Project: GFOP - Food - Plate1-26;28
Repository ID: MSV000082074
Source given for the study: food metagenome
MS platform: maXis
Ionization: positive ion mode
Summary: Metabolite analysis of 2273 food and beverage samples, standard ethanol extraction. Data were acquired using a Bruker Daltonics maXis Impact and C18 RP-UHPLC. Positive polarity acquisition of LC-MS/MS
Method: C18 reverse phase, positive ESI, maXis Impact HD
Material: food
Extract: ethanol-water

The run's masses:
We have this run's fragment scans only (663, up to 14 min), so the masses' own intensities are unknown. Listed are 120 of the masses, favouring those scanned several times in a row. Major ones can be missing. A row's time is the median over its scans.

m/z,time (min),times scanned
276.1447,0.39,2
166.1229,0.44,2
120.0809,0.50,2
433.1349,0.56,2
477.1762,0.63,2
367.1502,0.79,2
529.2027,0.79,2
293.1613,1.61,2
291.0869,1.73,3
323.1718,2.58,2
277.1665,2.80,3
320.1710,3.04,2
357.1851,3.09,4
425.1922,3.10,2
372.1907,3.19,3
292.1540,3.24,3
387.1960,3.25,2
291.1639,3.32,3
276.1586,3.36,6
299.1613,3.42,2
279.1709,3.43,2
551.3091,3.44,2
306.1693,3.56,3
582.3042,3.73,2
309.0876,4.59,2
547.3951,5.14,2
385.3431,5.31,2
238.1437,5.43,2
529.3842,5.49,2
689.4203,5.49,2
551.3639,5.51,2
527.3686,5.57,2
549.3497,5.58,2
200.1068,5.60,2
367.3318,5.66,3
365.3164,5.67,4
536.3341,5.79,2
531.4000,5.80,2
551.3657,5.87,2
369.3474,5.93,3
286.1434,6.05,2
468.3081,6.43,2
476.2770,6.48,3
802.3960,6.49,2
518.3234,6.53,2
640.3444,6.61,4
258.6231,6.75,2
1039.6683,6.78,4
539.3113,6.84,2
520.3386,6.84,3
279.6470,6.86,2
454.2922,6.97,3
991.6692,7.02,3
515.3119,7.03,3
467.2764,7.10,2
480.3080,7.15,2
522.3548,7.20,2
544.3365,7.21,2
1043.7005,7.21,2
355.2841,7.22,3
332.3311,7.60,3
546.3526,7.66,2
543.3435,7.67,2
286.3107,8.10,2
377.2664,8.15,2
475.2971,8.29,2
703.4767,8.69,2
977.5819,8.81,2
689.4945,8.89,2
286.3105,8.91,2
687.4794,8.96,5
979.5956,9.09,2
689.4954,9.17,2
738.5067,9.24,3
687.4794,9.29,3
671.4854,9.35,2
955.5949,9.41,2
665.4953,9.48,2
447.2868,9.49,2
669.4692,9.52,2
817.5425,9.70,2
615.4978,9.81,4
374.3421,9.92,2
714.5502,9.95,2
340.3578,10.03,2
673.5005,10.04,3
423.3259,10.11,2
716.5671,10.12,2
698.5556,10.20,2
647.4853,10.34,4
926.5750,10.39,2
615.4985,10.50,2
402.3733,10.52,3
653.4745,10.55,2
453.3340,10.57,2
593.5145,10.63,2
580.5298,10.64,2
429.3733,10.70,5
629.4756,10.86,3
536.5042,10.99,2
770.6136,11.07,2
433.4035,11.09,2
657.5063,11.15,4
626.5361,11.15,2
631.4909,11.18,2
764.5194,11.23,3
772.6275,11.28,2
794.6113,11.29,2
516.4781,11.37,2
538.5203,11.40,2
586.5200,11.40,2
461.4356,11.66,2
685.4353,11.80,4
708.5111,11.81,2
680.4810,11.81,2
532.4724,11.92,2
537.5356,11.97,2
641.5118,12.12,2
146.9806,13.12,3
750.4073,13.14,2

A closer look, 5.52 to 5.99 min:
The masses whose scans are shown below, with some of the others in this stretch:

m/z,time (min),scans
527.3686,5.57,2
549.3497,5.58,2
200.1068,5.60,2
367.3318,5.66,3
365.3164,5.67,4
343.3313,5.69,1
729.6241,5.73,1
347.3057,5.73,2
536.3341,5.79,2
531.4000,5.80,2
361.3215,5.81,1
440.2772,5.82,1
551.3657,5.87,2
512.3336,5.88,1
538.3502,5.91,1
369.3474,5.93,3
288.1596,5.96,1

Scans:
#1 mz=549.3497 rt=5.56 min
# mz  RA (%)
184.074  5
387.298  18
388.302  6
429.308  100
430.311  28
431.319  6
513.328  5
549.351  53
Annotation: Likely formula C28H50N2O7 ([M+Na]+, ion C28H50N2NaO7+). Another ion of the same compound would help confirm this.

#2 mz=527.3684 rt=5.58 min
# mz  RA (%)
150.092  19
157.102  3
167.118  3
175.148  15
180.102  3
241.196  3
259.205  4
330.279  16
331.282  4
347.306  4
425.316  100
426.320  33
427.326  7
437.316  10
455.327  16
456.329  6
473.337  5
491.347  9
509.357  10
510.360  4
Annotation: Comes out with scan 1, and together they fit one molecule, C28H50N2O7, as [M+Na]+ there and [M+H]+ here. So this ion is probably C28H51N2O7+.

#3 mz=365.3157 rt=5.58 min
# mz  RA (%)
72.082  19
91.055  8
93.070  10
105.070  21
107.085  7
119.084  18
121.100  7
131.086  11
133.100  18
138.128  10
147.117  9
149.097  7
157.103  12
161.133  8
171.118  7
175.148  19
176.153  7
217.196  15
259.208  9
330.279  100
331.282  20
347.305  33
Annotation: Tentatively the lipid FA 18:3;O amide of putrescine (C22H40N2O2, [M+H]+).

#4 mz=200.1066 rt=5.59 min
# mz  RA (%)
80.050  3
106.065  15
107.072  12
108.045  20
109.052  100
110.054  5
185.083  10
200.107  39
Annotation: [M+H]+ of C13H13NO; a weak lead is 3-(4-methylanilino)phenol, Cc1ccc(Nc2cccc(O)c2)cc1 or something close to it. Class: Benzene and substituted derivatives.

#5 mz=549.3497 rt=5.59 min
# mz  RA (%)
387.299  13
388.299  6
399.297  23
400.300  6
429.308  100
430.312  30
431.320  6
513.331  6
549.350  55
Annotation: Likely formula C28H50N2O7 ([M+Na]+, ion C28H50N2NaO7+). Another ion of the same compound would help confirm this.

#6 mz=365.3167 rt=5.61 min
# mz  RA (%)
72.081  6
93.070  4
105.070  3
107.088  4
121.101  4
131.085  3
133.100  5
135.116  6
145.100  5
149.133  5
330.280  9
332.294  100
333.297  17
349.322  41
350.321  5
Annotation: The ion is C22H41N2O2+.

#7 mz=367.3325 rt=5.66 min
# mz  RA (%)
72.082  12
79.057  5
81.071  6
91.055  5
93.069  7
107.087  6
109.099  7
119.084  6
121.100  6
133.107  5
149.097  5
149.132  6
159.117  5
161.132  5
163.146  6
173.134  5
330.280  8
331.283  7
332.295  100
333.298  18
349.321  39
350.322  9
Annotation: Tentatively the lipid FA 18:2;O amide of putrescine (C22H42N2O2, [M+H]+). This scan alone may not settle the call.

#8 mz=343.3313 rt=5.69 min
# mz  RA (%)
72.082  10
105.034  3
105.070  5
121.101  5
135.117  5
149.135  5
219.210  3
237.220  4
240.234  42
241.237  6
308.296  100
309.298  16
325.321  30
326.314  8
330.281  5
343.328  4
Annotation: Likely formula C20H42N2O2 ([M+H]+, ion C20H43N2O2+).
Structure candidates for C20H42N2O2 [M+H]+, most likely first: CCCCCCCC(O)CCCCCCCC(=O)NCCCCN (in silico): 0.04; CCCCCCCCC(O)CCCCCCC(=O)NCCCCN (in silico): 0.03; CCCCCCCCCC(O)CCCCCC(=O)NCCCCN (in silico): 0.03; NCCCCNC(=O)CCCCCCCCCCCCCCCO (in silico): 0.03; something else: 0.87

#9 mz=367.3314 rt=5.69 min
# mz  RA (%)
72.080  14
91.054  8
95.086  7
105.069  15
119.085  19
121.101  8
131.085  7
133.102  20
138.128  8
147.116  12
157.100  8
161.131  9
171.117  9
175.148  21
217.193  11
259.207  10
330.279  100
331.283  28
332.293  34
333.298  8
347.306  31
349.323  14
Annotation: Tentative composition C22H43N2O2+. This scan alone may not settle the call.

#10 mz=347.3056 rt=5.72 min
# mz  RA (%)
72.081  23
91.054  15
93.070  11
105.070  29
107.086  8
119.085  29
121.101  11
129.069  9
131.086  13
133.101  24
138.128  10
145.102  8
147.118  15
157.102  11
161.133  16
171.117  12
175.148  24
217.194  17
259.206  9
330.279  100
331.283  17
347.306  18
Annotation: Elutes with scan 3, and the two masses fit one molecule, C22H40N2O2, as [M+H]+ there and [M+H-H2O]+ here. That would make the ion C22H39N2O+.

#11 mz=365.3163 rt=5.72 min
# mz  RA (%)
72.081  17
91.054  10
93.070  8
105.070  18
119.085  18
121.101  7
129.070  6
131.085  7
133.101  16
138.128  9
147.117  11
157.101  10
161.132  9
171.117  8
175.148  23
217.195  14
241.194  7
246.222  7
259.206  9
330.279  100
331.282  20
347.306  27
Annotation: Tentatively the lipid FA 18:3;O amide of putrescine (C22H40N2O2, [M+H]+).

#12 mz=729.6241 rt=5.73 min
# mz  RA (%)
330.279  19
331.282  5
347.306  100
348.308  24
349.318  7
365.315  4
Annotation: Tentative composition C44H81N4O4+. Another ion of the same compound would help confirm this.

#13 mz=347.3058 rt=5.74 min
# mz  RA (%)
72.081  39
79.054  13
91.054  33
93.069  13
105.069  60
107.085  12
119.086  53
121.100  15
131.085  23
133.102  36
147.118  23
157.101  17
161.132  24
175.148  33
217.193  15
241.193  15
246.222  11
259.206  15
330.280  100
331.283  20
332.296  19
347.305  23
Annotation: Comes out with scan 3, and the two masses fit one molecule, C22H40N2O2, as [M+H]+ there and [M+H-H2O]+ here. Going by this scan only: Tentatively the lipid FA 18:4 amide of putrescine (C22H38N2O, [M+H]+).

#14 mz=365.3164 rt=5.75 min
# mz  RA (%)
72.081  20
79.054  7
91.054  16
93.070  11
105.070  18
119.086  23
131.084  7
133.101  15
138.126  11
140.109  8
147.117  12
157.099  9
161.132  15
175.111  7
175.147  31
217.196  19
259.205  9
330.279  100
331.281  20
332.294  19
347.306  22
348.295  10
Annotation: Tentatively the lipid FA 18:3;O amide of putrescine (C22H40N2O2, [M+H]+).

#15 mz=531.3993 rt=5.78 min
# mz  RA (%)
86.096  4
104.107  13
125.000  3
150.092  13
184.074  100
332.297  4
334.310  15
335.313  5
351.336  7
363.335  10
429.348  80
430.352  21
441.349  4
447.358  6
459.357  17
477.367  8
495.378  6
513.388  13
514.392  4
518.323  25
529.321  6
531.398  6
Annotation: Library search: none. Candidate ion formulas, none certain: C28H55N2O7+ 0.57. Top candidate: [M+H]+ of C28H54N2O7. Neutral losses: H2O to 513.388. Low-mass fragments fit 150.092 C9H12NO+, 104.107 C5H14NO+.

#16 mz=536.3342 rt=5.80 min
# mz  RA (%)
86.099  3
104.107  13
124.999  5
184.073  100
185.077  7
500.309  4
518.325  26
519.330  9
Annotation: Likely formula C26H50NO8P ([M+H]+, ion C26H51NO8P+).

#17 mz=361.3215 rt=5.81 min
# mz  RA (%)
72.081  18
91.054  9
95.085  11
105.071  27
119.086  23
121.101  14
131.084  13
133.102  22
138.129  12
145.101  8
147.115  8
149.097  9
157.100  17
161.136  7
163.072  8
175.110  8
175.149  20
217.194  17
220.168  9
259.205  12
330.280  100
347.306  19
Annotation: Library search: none. Candidate ion formulas, none certain: C23H41N2O+ 0.54. Top candidate: [M+H]+ of C23H40N2O. Neutral losses: CH5N to 330.280. Low-mass fragments fit 157.100 C12H13+, 133.102 C10H13+, 121.101 C9H13+, 119.086 C9H11+, 72.081 C4H10N+.

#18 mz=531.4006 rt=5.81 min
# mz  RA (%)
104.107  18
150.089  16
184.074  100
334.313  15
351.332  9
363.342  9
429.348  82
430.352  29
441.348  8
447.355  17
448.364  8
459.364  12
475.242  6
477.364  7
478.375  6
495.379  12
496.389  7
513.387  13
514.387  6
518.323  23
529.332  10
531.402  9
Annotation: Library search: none. Formula: undetermined. Neutral losses: 2 H2O to 495.379. Low-mass fragments fit 104.107 C5H14NO+. Possible markers: 104.107 (choline).

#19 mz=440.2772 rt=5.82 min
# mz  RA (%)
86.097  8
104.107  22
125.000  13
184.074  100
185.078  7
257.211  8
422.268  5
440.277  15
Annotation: Fragments are those of a lysophosphatidylcholine. Mass fits LPC 12:0, C20H42NO7P, as [M+H]+. The spectrum gives chain length, not branching or attachment site.

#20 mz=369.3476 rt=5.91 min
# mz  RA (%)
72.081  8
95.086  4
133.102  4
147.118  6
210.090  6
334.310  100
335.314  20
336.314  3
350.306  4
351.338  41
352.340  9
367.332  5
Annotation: Tentatively the lipid FA 18:1;O amide of putrescine (C22H44N2O2, [M+H]+).

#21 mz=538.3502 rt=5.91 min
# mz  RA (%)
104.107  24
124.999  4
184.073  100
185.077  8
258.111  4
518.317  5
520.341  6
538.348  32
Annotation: Likely formula C26H52NO8P ([M+H]+, ion C26H53NO8P+).

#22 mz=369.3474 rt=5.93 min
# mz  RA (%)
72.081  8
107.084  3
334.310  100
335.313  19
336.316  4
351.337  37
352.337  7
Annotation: Tentatively the lipid FA 18:1;O amide of putrescine (C22H44N2O2, [M+H]+).

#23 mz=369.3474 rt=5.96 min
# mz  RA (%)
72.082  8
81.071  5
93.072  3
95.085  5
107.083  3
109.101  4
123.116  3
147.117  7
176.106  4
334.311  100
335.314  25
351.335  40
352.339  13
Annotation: Tentatively the lipid FA 18:1;O amide of putrescine (C22H44N2O2, [M+H]+).

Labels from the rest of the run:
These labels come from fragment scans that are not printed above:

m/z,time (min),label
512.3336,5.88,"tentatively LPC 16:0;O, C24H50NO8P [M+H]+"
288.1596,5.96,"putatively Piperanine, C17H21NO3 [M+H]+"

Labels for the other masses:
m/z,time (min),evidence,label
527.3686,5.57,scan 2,probably C28H50N2O7 [M+H]+
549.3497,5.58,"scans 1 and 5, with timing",probably [M+Na]+ of the molecule that gives 527.3686 (C28H50N2O7)
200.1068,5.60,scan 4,"tentatively 3-(4-methylanilino)phenol or an isomer, C13H13NO [M+H]+"
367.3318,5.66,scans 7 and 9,"tentatively FA 18:2;O amide of putrescine, C22H42N2O2 [M+H]+"
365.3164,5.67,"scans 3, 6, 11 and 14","tentatively FA 18:3;O amide of putrescine, C22H40N2O2 [M+H]+"
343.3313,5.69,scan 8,probably C20H42N2O2 [M+H]+
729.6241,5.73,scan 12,tentatively C44H81N4O4+
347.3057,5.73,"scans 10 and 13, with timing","tentatively FA 18:4 amide of putrescine, C22H38N2O [M+H]+, though it may just be [M+H-H2O]+ of the molecule that gives 365.3164 (tentatively FA 18:3;O amide of putrescine)"
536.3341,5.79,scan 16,probably C26H50NO8P [M+H]+
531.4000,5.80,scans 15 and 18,unlabelled
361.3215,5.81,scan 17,unlabelled
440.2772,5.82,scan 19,"LPC 12:0, C20H42NO7P [M+H]+"
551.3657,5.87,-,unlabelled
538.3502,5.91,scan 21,probably C26H52NO8P [M+H]+
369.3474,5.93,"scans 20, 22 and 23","tentatively FA 18:1;O amide of putrescine, C22H44N2O2 [M+H]+"

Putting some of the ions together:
- At 5.57 min, 2 masses probably come from one molecule, C28H50N2O7: 527.3686 [M+H]+ and 549.3497 [M+Na]+.